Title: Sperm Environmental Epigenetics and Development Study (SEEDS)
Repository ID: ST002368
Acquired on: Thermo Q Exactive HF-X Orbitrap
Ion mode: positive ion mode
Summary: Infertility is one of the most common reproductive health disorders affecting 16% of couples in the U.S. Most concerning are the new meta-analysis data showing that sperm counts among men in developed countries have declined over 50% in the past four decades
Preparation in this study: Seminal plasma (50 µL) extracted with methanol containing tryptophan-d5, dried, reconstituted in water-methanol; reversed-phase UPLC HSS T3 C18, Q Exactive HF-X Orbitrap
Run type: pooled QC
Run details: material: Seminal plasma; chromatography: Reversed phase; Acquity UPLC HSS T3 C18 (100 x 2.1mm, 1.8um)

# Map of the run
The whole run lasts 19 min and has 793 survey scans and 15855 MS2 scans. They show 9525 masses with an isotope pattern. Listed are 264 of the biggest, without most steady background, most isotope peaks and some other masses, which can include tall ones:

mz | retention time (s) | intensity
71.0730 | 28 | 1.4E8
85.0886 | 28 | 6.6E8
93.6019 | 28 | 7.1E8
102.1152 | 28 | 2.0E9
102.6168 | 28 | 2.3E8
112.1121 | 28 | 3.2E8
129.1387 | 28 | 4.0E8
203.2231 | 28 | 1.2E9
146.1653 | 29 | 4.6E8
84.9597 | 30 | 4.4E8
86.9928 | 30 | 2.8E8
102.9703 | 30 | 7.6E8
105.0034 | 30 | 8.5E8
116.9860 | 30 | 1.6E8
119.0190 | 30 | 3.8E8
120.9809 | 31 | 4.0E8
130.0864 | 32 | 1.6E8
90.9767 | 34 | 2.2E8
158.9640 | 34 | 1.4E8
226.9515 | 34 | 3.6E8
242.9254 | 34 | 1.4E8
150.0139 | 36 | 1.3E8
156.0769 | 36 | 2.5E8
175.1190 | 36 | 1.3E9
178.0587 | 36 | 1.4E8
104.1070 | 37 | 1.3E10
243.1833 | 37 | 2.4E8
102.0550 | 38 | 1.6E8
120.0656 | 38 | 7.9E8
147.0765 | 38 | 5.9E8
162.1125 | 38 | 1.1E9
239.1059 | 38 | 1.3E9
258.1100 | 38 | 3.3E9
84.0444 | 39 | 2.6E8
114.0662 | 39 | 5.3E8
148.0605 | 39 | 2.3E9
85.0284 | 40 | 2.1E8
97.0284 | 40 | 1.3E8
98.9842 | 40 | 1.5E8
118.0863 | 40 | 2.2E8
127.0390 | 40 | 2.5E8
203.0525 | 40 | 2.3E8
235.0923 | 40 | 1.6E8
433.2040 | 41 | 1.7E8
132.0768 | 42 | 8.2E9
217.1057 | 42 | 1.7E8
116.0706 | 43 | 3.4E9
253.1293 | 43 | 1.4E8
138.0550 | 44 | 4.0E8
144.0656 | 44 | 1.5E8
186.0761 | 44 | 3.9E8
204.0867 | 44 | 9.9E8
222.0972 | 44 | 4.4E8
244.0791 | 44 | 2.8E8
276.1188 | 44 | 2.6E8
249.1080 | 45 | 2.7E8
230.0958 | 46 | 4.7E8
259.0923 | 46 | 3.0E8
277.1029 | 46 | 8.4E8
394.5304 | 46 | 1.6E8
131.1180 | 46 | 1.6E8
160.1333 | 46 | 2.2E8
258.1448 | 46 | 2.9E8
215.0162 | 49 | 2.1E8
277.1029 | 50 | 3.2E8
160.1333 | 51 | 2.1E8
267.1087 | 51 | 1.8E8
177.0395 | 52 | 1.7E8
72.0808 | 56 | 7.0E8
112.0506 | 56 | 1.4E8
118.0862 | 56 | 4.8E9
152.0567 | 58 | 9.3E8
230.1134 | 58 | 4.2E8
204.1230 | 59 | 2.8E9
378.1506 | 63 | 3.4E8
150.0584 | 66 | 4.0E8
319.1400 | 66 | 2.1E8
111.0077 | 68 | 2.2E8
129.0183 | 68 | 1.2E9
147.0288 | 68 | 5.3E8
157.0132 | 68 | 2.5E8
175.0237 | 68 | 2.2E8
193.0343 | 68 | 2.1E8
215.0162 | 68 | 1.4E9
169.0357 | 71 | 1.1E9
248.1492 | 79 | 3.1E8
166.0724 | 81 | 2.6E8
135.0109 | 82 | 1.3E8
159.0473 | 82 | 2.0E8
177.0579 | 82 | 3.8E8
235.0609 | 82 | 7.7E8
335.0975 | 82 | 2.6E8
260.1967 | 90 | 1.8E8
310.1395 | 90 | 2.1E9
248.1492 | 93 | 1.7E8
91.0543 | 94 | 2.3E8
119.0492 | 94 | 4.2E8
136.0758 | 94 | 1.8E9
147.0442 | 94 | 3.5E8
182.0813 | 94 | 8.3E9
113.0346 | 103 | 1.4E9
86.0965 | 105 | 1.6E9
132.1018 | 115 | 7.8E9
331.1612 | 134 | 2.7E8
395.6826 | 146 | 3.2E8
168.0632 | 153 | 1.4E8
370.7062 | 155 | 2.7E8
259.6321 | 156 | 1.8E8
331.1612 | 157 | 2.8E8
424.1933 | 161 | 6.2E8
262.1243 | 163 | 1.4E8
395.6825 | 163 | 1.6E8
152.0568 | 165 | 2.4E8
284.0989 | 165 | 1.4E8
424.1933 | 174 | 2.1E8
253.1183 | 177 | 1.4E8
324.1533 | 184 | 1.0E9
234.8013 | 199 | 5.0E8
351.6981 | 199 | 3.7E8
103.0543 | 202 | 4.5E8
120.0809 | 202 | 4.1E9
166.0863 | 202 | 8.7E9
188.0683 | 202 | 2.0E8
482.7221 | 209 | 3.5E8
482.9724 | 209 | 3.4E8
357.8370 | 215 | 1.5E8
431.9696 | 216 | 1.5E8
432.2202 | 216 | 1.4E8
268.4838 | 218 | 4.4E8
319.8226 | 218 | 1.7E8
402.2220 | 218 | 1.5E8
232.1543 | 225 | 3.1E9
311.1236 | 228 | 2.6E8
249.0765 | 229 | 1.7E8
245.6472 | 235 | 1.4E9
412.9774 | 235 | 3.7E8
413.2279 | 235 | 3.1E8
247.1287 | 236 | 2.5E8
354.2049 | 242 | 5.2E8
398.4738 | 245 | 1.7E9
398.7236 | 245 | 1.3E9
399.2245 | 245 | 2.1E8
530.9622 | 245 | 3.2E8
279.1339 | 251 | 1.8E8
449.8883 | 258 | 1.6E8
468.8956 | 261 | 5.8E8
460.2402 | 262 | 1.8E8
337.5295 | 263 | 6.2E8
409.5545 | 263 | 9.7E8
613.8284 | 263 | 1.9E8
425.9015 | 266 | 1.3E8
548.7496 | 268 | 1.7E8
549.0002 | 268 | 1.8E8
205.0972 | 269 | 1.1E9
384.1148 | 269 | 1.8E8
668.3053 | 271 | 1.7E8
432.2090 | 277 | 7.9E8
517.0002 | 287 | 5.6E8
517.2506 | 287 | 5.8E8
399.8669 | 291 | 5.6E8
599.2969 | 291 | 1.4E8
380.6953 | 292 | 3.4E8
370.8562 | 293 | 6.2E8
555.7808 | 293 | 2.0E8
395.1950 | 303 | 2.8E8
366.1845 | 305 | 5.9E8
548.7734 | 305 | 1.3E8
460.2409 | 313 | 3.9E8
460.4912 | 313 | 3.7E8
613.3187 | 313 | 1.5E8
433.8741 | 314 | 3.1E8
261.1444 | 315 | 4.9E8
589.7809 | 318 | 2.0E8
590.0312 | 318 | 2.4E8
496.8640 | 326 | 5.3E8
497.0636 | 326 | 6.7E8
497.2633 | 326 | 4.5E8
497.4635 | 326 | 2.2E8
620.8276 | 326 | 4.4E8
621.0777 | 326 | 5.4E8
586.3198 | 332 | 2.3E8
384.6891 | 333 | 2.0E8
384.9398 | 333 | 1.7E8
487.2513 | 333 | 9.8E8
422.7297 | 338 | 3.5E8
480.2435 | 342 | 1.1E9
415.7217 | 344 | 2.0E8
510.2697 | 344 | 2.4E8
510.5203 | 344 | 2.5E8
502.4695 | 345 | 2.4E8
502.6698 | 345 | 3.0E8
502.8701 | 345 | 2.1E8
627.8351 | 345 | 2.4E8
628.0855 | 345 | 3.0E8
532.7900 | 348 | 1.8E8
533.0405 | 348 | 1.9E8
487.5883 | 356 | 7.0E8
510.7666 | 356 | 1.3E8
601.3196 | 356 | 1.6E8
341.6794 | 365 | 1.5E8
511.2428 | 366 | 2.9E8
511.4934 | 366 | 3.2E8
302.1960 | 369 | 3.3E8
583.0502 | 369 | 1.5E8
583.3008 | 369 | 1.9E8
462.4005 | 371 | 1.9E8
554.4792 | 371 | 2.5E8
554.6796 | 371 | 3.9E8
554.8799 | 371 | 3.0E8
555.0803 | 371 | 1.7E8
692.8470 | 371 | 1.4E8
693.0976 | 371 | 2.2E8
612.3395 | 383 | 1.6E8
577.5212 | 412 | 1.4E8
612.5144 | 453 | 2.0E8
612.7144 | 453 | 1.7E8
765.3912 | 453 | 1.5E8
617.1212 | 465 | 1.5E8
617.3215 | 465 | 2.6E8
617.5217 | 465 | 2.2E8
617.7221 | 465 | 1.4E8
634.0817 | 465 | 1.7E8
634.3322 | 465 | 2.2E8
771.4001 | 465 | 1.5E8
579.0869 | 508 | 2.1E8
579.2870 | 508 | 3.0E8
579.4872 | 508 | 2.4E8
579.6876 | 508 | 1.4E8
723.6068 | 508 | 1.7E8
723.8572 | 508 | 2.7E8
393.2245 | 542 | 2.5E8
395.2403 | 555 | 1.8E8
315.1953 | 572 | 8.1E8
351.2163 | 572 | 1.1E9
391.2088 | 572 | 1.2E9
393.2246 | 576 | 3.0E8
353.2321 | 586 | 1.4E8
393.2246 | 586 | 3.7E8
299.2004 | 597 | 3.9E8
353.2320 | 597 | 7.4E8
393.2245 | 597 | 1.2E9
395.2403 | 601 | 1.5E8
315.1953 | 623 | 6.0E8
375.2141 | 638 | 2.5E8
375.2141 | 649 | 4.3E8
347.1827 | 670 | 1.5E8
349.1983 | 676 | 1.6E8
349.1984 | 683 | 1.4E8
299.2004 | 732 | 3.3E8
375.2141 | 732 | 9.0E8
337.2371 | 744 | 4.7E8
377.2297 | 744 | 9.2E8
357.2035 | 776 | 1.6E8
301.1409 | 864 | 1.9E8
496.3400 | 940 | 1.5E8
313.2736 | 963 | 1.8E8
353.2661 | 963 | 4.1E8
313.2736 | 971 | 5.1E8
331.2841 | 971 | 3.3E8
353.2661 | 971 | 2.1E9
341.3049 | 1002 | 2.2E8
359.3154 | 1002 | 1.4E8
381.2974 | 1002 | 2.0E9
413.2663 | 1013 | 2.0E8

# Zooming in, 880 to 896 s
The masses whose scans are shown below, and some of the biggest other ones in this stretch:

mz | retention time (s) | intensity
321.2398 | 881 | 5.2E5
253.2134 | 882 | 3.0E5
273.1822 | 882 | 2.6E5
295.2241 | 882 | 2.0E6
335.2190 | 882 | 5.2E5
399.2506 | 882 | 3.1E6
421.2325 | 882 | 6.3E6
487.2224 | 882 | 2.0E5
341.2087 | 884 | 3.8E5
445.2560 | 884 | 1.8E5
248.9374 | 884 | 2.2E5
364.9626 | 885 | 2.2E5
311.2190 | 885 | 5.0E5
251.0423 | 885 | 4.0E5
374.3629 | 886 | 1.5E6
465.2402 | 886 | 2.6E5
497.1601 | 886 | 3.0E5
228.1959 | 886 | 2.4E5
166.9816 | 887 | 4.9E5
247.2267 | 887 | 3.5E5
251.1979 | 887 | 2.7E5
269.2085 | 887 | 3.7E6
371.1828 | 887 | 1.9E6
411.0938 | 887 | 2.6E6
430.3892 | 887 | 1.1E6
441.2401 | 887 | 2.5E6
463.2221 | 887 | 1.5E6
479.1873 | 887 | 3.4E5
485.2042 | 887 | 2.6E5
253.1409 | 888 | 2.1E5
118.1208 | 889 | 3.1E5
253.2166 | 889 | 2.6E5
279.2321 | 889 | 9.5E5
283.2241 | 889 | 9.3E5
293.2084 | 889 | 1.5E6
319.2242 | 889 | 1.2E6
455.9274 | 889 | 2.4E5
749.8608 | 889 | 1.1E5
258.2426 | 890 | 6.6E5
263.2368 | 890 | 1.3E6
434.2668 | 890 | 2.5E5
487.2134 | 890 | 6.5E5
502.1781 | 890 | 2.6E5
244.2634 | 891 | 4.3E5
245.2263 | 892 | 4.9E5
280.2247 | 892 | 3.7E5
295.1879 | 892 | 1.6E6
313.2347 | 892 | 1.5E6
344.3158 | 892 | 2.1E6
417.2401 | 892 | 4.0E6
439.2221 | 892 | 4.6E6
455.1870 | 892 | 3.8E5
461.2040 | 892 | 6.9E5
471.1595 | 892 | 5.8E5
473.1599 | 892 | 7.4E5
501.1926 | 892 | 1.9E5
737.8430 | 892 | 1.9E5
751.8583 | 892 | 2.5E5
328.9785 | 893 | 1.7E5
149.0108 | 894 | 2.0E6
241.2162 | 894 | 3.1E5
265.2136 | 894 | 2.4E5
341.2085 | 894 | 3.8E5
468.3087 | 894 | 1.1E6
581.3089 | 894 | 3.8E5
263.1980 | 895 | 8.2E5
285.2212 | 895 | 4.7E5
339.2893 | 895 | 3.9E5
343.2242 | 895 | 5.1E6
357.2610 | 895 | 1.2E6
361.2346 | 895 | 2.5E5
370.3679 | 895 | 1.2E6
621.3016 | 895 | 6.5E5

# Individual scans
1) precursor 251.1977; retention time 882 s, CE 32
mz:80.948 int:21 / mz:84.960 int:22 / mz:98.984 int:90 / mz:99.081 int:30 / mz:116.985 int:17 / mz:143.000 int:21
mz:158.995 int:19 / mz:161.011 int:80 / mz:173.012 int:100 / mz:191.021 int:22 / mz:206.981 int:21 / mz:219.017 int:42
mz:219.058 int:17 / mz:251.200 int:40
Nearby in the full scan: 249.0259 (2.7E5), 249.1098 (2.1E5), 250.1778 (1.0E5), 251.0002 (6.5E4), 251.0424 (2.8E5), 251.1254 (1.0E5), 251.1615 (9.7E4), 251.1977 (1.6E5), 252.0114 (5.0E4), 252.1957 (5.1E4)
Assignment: Fragments with one fitting formula: 99.081 C6H11O+. The spectrum may be mixed.

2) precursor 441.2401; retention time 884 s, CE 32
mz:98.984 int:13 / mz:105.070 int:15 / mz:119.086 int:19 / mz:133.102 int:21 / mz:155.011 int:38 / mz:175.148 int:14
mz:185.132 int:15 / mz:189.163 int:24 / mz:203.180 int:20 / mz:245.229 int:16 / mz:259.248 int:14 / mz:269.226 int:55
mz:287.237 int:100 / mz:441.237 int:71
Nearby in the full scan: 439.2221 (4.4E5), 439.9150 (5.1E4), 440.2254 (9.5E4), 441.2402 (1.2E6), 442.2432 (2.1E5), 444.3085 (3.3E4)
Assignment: Fragments with one fitting formula: 133.102 C10H13+, 119.086 C9H11+, 105.070 C8H9+.

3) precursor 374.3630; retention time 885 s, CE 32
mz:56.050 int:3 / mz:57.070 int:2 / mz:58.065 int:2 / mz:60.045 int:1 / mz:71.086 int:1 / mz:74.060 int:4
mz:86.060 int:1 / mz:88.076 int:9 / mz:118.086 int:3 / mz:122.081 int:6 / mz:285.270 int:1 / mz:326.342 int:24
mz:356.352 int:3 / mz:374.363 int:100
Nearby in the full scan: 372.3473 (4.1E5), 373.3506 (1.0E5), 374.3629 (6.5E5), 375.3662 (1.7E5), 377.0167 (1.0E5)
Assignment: Tentatively N,N-bis(2-hydroxyethyl)octadecan-1-amine oxide, CCCCCCCCCCCCCCCCCC[N+]([O-])(CCO)CCO or a related isomer (C22H47NO3, [M+H]+). Confidence 0.60.
Peaks: 374.363: C22H48NO3+ precursor | 356.352: C22H46NO2+ loss of H2O | 326.342: C21H44NO+ loss of CH4O2 | 122.081: C4H12NO3+ | 118.086: C5H12NO2+ | 88.076: C4H10NO+ | 74.060: C3H8NO+ | 71.086: C5H11+ | 58.065: C3H8N+ | 57.070: C4H9+ | 56.050: C3H6N+

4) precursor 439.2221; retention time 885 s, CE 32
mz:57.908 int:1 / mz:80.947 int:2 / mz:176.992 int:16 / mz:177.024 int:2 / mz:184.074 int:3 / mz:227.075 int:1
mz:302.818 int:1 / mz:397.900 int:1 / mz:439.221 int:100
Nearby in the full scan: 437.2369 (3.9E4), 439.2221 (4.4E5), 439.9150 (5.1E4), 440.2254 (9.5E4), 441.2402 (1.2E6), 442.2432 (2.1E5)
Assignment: Ion formula probably C21H37NaO6P+. A better scan would help confirm this. Confidence 0.79.
Peaks: 439.221: C21H37NaO6P+ precursor | 176.992: C3H7NaO5P+

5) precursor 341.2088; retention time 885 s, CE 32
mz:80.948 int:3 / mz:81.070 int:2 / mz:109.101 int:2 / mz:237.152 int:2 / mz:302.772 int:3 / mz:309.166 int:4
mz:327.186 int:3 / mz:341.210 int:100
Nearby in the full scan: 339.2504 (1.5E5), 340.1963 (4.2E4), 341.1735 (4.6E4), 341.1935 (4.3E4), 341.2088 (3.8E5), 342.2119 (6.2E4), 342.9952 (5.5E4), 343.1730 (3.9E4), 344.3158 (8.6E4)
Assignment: Composition C20H30NaO3+; not identified further. Another ion of the same compound would help confirm this.

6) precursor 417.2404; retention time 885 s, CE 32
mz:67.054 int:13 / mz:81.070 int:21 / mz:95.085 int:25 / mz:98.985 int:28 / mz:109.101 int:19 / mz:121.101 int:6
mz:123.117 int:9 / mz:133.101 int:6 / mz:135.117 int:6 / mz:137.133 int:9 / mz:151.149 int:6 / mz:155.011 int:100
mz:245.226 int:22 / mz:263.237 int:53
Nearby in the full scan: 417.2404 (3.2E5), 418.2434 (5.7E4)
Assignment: Appears at about the same time as scan 4, and the two masses fit one molecule, C21H37O6P, as [M+Na]+ there and [M+H]+ here. The ion is then C21H38O6P+.
Candidates for C21H37O6P [M+H]+, with the chance of each: CPA(18:2(9Z,12Z)/0:0), CCCCCC=CCC=CCCCCCCCC(=O)OCC1COP(=O)(O)O1 43% | none of these 57%
Peaks: 263.237: C18H31O+ | 245.226: C18H29+ | 155.011: C3H8O5P+ | 137.133: C10H17+ | 135.117: C10H15+ | 133.101: C10H13+ | 123.117: C9H15+ | 121.101: C9H13+ | 109.101: C8H13+ | 98.985: H4O4P+ | 95.085: C7H11+ | 81.070: C6H9+ | 67.054: C5H7+

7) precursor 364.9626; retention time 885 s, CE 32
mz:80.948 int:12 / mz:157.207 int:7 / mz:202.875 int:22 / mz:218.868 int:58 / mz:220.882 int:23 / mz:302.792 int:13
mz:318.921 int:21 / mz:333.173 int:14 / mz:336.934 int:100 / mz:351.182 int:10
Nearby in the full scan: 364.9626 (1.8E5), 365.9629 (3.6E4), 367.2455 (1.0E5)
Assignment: Reads as inorganic or metal-containing ion. Confidence 0.80.

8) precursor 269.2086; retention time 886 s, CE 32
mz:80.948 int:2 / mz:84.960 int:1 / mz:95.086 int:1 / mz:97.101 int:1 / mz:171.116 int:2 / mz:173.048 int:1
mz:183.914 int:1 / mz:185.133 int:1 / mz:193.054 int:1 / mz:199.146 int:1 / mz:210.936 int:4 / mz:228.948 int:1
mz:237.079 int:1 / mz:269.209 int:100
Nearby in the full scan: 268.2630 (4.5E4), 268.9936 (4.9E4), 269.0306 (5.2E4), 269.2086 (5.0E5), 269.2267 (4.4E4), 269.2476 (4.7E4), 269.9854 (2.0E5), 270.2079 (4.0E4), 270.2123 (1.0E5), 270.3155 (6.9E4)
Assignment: Not annotated.

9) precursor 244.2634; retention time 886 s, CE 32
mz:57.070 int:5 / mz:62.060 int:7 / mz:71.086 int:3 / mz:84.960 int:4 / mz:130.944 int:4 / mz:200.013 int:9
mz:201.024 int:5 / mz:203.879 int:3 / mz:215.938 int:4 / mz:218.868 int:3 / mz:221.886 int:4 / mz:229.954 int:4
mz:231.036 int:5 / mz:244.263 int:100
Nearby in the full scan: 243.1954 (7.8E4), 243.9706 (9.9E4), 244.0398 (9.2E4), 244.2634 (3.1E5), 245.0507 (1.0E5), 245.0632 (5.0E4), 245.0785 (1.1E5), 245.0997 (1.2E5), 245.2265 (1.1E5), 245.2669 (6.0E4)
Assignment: C15H34NO+; most likely C15H33NO as [M+H]+. No structure assigned.

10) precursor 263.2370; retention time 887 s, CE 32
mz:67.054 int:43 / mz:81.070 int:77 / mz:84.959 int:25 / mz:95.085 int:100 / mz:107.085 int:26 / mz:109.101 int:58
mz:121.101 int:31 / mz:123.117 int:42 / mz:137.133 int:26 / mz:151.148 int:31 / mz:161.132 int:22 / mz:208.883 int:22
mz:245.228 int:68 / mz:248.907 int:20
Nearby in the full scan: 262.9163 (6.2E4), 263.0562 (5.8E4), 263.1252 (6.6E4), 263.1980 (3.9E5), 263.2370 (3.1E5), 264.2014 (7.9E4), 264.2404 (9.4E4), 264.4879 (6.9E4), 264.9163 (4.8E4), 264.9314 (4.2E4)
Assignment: Fragments with one fitting formula: 161.132 C12H17+, 137.133 C10H17+, 123.117 C9H15+, 121.101 C9H13+, 109.101 C8H13+, 107.085 C8H11+, 95.085 C7H11+, 81.070 C6H9+, 67.054 C5H7+. The spectrum may be mixed.

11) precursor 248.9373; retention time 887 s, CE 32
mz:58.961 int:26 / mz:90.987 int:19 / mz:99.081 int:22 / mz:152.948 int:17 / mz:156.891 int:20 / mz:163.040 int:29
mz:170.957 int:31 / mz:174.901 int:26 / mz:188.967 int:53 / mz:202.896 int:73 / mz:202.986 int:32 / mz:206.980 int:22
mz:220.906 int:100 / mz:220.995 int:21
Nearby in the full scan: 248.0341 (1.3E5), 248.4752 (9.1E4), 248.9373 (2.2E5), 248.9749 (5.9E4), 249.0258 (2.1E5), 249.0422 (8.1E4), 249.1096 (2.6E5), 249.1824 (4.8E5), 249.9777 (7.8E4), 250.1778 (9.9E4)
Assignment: Reads as inorganic or metal-containing ion. Confidence 0.80. The spectrum may be mixed.

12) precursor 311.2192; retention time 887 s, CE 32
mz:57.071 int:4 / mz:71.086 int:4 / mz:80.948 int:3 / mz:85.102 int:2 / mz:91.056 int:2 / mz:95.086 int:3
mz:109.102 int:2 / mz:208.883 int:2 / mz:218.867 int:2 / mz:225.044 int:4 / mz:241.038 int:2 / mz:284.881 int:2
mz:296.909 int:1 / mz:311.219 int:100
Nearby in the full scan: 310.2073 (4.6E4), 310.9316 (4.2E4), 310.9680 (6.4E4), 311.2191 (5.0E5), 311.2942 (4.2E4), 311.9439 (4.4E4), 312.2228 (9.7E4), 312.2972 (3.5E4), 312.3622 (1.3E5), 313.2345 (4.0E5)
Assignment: Ion formula probably C16H32NaO4+. A better scan would help confirm this.

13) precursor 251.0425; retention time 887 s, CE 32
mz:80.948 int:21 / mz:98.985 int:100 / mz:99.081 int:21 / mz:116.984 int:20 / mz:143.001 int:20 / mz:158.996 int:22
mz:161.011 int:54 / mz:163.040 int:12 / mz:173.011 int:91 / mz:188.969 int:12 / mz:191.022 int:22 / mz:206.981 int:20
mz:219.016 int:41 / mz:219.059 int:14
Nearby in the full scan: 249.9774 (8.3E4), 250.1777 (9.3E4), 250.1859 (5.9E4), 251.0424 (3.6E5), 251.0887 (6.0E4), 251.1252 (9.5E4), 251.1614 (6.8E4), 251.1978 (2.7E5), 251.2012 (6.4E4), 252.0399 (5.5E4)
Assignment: Reads as metal adduct ion. Confidence 0.53. The spectrum may be mixed.

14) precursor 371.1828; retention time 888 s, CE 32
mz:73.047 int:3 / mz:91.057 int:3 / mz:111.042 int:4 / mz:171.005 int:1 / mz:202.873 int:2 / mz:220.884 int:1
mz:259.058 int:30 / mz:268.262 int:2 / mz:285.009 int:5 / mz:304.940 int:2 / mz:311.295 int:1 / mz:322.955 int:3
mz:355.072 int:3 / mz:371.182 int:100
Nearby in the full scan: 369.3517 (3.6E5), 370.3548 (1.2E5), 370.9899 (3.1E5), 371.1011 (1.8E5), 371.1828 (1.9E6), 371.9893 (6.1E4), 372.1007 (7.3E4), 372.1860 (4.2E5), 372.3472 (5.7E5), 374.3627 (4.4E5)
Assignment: C20H28NaO5+; most likely C20H28O5 as [M+Na]+. No structure assigned. Confidence 0.82.
Peaks: 371.182: C20H28NaO5+ precursor | 259.058: C12H12NaO5+ | 111.042: C4H8NaO2+

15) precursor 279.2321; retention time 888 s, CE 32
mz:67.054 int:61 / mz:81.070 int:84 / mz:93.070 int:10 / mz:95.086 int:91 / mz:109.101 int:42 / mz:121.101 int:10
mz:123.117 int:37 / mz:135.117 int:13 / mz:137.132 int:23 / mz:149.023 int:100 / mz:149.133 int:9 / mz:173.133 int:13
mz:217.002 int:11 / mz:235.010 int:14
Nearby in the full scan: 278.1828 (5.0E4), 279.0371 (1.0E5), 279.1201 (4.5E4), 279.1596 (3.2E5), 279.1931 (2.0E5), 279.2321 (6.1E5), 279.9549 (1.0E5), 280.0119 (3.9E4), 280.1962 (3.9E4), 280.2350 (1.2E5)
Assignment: Fragments with one fitting formula: 137.132 C10H17+, 135.117 C10H15+, 123.117 C9H15+, 121.101 C9H13+, 109.101 C8H13+, 95.086 C7H11+, 93.070 C7H9+, 81.070 C6H9+, 67.054 C5H7+. The spectrum may be mixed.

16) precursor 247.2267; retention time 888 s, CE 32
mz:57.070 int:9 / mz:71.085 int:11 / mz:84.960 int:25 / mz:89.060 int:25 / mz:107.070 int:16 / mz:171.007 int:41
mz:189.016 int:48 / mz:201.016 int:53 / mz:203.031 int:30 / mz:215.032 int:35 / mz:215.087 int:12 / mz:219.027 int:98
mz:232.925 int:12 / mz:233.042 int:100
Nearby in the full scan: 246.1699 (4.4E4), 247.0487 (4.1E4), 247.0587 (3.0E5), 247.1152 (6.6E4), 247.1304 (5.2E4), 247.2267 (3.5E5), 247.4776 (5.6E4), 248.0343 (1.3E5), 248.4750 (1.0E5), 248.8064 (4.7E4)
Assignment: Ion formula probably C14H31O3+. The call may need more than this one scan. Much of the strong signal is not assigned to this ion. The spectrum may be mixed.

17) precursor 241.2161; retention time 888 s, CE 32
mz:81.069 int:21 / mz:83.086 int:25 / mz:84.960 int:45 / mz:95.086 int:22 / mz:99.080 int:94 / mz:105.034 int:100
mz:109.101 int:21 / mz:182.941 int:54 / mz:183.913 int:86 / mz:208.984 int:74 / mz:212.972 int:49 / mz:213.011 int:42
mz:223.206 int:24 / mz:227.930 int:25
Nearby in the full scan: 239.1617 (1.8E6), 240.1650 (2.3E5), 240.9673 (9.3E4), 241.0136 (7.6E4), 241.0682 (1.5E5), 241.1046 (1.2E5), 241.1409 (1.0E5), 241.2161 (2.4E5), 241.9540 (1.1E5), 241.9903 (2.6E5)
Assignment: C15H29O2+; most likely C15H28O2 as [M+H]+. No structure assigned. The spectrum may be mixed.

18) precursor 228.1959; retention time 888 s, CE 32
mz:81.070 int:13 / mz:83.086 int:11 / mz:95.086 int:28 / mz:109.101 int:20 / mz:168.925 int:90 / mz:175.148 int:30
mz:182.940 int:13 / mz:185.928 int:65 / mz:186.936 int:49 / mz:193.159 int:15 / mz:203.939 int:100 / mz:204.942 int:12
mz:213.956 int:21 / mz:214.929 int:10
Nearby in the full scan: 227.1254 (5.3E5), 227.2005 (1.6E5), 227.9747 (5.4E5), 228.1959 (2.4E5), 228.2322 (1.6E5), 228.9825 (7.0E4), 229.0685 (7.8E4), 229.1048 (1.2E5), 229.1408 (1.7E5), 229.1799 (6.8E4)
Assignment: Ion formula probably C13H26NO2+. The call may need more than this one scan. Much of the strong signal is not assigned to this ion. The spectrum may be mixed.

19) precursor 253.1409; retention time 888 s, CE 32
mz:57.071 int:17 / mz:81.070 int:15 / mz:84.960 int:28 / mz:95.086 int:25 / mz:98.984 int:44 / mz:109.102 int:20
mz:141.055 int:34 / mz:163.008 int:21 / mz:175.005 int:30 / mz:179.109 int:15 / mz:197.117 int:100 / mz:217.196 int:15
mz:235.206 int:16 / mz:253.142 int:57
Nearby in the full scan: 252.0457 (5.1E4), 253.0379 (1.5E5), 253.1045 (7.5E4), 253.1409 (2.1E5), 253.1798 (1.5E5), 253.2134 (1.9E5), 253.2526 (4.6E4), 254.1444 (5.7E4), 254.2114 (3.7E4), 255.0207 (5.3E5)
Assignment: Ion formula probably C12H22NaO4+. The call may need more than this one scan. Confidence 0.74. The spectrum may be mixed.
Peaks: 253.142: C12H22NaO4+ precursor | 197.117: C11H17O3+ | 141.055: C7H9O3+ | 109.102: C8H13+ | 95.086: C7H11+ | 81.070: C6H9+ | 57.071: C4H9+

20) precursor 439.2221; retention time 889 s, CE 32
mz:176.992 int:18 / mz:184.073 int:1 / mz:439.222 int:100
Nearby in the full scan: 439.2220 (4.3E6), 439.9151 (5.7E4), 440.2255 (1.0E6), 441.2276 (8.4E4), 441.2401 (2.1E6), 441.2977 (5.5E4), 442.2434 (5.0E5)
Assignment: Ion formula probably C21H37NaO6P+. Confidence 0.81.
Peaks: 439.222: C21H37NaO6P+ precursor | 176.992: C3H7NaO5P+

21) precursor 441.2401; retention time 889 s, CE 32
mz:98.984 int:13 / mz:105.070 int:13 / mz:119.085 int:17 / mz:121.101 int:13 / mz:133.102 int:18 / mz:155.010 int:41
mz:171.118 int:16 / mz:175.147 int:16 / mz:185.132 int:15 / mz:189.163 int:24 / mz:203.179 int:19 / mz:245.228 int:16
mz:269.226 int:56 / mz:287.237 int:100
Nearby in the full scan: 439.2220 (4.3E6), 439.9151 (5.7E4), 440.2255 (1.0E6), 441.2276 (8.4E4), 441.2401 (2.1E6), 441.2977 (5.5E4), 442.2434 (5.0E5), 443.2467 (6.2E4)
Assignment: Fragments with one fitting formula: 133.102 C10H13+, 121.101 C9H13+, 119.085 C9H11+, 105.070 C8H9+.

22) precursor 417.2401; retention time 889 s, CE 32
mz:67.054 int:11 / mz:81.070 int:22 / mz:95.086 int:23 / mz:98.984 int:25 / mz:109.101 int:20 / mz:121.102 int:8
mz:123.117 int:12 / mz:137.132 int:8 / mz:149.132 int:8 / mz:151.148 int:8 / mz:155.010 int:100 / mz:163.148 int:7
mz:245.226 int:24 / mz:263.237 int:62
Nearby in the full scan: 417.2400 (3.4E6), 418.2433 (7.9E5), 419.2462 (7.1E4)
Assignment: Appears at about the same time as scan 4, and the two masses fit one molecule, C21H37O6P, as [M+Na]+ there and [M+H]+ here. The ion is then C21H38O6P+.
Candidates for C21H37O6P [M+H]+, with the chance of each: CPA(18:2(9Z,12Z)/0:0), CCCCCC=CCC=CCCCCCCCC(=O)OCC1COP(=O)(O)O1 43% | none of these 57%
Peaks: 263.237: C18H31O+ | 245.226: C18H29+ | 163.148: C12H19+ | 155.010: C3H8O5P+ | 151.148: C11H19+ | 149.132: C11H17+ | 137.132: C10H17+ | 123.117: C9H15+ | 121.102: C9H13+ | 109.101: C8H13+ | 98.984: H4O4P+ | 95.086: C7H11+ | 81.070: C6H9+ | 67.054: C5H7+

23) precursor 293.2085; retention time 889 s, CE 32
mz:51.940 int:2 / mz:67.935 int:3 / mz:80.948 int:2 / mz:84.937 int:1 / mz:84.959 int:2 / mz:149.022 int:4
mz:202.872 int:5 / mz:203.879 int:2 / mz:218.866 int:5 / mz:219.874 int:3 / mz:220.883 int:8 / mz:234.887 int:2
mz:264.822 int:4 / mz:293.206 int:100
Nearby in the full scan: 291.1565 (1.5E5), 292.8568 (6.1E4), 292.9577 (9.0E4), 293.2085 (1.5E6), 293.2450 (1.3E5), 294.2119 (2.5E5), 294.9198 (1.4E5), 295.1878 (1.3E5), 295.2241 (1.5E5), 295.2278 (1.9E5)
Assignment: Reads as inorganic or metal-containing ion. Confidence 0.80.

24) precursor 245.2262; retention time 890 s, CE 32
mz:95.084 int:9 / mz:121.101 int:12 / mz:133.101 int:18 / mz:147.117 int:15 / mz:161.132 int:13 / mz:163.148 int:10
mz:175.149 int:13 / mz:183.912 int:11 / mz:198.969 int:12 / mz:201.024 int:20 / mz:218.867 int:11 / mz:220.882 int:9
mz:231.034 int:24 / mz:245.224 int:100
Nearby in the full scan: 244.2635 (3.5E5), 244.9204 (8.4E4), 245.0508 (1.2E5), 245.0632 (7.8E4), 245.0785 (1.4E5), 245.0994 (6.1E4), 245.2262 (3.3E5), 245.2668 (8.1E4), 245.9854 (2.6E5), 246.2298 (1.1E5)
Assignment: Fragments with one fitting formula: 163.148 C12H19+, 147.117 C11H15+, 133.101 C10H13+, 121.101 C9H13+. The spectrum may be mixed.

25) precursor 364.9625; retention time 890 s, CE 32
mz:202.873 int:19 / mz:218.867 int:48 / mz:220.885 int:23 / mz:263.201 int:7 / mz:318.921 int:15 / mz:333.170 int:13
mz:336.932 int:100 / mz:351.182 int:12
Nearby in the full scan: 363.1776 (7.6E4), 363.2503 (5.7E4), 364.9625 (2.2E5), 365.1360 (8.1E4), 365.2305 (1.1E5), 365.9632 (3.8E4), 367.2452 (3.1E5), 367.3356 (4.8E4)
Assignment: Reads as inorganic or metal-containing ion. Confidence 0.80.

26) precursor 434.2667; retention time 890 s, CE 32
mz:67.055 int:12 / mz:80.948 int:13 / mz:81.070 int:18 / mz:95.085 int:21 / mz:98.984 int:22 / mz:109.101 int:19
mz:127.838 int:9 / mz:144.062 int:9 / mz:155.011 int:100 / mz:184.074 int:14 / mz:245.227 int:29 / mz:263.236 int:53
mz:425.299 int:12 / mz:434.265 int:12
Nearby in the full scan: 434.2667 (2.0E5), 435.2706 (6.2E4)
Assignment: Appears at about the same time as scan 4, and together they fit one molecule, C21H37O6P, as [M+Na]+ there and [M+NH4]+ here. The ion is then C21H41NO6P+.
Peaks: 434.265: C21H41NO6P+ precursor | 263.236: C18H31O+ | 245.227: C18H29+ | 184.074: C5H15NO4P+ | 155.011: C3H8O5P+ | 109.101: C8H13+ | 98.984: H4O4P+ | 95.085: C7H11+ | 81.070: C6H9+ | 67.055: C5H7+

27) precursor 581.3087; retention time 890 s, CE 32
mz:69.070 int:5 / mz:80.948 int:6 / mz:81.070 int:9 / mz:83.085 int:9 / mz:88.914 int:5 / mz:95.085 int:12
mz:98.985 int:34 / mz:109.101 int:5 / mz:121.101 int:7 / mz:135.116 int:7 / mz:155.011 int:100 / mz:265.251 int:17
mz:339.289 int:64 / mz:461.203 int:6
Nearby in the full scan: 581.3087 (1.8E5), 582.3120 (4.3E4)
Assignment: Tentatively the lipid LPI 18:1 (C27H51O12P, [M+H-H2O]+). Confidence 0.55.
Peaks: 339.289: C21H39O3+ | 155.011: C3H8O5P+ | 121.101: C9H13+ | 109.101: C8H13+ | 98.985: H4O4P+ | 95.085: C7H11+ | 83.085: C6H11+ | 81.070: C6H9+ | 69.070: C5H9+

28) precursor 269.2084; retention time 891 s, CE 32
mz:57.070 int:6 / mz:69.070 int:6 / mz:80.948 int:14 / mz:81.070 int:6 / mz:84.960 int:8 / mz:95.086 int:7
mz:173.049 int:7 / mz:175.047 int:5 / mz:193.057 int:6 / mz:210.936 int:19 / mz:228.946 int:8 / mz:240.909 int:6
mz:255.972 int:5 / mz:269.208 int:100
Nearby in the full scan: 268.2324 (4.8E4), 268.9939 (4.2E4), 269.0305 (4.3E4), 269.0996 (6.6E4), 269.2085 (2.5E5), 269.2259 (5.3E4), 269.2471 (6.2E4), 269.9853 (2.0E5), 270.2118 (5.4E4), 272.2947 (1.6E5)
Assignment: Fragments with one fitting formula: 69.070 C5H9+, 57.070 C4H9+. The spectrum may be mixed.

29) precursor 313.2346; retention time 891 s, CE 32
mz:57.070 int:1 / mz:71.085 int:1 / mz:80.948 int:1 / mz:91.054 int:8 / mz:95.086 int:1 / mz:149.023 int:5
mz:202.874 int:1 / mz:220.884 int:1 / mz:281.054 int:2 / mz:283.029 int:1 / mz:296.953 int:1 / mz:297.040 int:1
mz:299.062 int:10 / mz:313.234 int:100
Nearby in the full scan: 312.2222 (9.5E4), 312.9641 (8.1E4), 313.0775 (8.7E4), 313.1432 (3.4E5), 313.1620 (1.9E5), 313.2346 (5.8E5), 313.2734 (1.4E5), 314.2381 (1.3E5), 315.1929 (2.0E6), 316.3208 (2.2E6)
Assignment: Fragments with one fitting formula: 95.086 C7H11+, 91.054 C7H7+, 71.085 C5H11+, 57.070 C4H9+. The spectrum may be mixed.

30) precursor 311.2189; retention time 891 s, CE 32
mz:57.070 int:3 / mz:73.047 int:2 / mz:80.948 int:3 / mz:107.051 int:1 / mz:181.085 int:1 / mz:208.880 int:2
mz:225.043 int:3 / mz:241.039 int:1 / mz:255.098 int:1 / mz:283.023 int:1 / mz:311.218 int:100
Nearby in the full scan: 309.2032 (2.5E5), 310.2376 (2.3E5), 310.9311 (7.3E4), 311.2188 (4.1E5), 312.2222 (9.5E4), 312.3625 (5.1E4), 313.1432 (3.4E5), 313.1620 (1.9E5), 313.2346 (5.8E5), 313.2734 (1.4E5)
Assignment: Reads as siloxane background ion. Confidence 0.95.

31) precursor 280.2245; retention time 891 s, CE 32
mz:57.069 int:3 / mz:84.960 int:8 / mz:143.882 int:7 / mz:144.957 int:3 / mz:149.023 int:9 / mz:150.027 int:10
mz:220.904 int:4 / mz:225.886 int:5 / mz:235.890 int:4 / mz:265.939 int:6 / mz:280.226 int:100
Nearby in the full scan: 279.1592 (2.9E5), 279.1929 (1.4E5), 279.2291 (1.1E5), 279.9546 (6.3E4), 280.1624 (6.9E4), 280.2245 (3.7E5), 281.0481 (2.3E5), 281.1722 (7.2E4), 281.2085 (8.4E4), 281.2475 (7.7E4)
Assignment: Composition C15H31NNaO2+; not identified further. Another ion of the same compound would help confirm this.

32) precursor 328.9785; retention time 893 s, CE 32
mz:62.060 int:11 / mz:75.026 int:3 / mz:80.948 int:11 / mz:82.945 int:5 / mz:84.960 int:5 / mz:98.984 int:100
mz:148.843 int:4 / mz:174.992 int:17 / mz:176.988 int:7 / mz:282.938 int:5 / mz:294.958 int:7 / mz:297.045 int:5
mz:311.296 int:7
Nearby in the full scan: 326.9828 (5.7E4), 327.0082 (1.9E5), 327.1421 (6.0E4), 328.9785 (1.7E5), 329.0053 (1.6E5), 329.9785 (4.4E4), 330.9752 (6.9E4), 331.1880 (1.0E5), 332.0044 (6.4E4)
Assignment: Reads as inorganic or metal-containing ion. Confidence 0.80.

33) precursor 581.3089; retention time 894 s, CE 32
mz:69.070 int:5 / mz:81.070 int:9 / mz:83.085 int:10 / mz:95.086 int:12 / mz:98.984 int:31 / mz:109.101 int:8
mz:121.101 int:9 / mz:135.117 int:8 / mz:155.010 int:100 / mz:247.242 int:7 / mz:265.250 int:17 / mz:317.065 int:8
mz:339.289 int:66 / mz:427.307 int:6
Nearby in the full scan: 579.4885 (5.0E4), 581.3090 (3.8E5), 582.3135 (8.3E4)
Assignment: Tentatively the lipid LPI 18:1 (C27H51O12P, [M+H-H2O]+). Confidence 0.55.
Peaks: 427.307: C24H43O6+ | 339.289: C21H39O3+ | 317.065: C9H18O10P+ | 247.242: C18H31+ | 155.010: C3H8O5P+ | 135.117: C10H15+ | 121.101: C9H13+ | 109.101: C8H13+ | 98.984: H4O4P+ | 95.086: C7H11+ | 83.085: C6H11+ | 81.070: C6H9+ | 69.070: C5H9+

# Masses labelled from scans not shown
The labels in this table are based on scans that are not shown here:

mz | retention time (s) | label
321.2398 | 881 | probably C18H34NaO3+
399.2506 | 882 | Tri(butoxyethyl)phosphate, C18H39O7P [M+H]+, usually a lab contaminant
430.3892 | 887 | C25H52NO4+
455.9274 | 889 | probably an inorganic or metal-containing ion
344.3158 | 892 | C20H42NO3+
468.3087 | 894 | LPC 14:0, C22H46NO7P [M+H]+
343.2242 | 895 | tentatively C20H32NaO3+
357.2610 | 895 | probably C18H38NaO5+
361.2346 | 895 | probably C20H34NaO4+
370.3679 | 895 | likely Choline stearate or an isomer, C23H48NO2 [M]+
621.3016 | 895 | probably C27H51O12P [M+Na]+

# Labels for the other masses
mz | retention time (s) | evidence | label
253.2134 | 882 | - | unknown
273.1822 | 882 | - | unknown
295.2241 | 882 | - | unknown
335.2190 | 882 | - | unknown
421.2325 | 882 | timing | probably [M+Na]+ of the molecule that gives 399.2506 (Tri(butoxyethyl)phosphate), usually a lab contaminant
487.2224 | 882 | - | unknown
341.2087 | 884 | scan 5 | probably C20H30NaO3+
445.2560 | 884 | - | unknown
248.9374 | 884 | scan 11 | probably an inorganic or metal-containing ion
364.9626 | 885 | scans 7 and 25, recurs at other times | probably an inorganic or metal-containing ion (perhaps background, or a peak's tail)
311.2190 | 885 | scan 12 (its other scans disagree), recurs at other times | tentatively C16H32NaO4+ (perhaps background, or a peak's tail)
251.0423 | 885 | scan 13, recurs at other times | probably a metal adduct ion (perhaps background, or a peak's tail)
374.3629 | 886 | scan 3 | tentatively N,N-bis(2-hydroxyethyl)octadecan-1-amine oxide or an isomer, C22H47NO3 [M+H]+, usually a lab contaminant
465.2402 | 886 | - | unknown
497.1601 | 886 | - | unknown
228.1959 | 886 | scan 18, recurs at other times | tentatively C13H26NO2+ (the spectrum may be mixed) (perhaps background, or a peak's tail)
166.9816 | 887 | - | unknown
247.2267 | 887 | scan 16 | tentatively C14H31O3+ (the spectrum may be mixed)
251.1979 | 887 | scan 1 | unknown
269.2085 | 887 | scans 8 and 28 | unknown
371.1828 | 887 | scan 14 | probably C20H28O5 [M+Na]+
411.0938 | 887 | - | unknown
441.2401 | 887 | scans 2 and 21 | unknown
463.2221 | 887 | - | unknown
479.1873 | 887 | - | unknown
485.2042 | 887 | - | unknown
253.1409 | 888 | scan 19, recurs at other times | tentatively C12H22NaO4+ (the spectrum may be mixed) (perhaps background, or a peak's tail)
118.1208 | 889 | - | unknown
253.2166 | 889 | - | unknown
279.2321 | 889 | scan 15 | unknown
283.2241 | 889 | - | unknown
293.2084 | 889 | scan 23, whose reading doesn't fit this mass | unknown
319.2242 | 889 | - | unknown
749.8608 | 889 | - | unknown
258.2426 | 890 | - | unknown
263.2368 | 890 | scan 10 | unknown
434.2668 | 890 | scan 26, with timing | probably [M+NH4]+ of the molecule that gives 439.2221 (tentatively C21H37O6P)
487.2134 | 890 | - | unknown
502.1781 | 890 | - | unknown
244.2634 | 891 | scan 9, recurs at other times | probably C15H33NO [M+H]+ (perhaps background, or a peak's tail)
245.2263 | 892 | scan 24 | unknown
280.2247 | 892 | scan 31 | probably C15H31NNaO2+
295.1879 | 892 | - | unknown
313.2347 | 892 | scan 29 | unknown
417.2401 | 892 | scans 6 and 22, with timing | probably [M+H]+ of the molecule that gives 439.2221 (tentatively C21H37O6P)
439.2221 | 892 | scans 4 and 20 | tentatively C21H37NaO6P+, which with 417.2401, 434.2668 and 461.2040 fits [M+Na]+ of C21H37O6P
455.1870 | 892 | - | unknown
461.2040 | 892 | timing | probably [M+2Na-H]+ of the molecule that gives 439.2221 (tentatively C21H37O6P)
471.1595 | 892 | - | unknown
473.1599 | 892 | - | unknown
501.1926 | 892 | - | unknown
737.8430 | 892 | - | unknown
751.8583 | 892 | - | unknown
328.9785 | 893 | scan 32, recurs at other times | probably an inorganic or metal-containing ion (perhaps background, or a peak's tail)
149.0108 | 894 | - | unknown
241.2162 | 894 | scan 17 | probably C15H28O2 [M+H]+ (the spectrum may be mixed)
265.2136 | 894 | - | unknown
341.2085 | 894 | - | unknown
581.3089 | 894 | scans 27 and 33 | tentatively LPI 18:1, C27H51O12P [M+H-H2O]+
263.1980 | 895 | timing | probably [M+Na]+ of the molecule that gives 241.2162 (C15H28O2)
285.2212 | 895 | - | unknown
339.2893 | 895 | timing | probably an in-source fragment of the molecule that gives 581.3089 (tentatively LPI 18:1)

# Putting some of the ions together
- At 882 s, 2 masses probably come from one molecule, Tri(butoxyethyl)phosphate (C18H39O7P), usually a lab contaminant: 399.2506 [M+H]+ and 421.2325 [M+Na]+.
- At 892 s, 4 masses probably come from one molecule, C21H37O6P: 439.2221 [M+Na]+, 417.2401 [M+H]+, 434.2668 [M+NH4]+ and 461.2040 [M+2Na-H]+.
- At 894 s, 2 masses probably come from one molecule, tentatively LPI 18:1 (C27H51O12P): 581.3089 [M+H-H2O]+ and 339.2893 fragment.
- At 894 s, 2 masses probably come from one molecule, C15H28O2: 241.2162 [M+H]+ and 263.1980 [M+Na]+.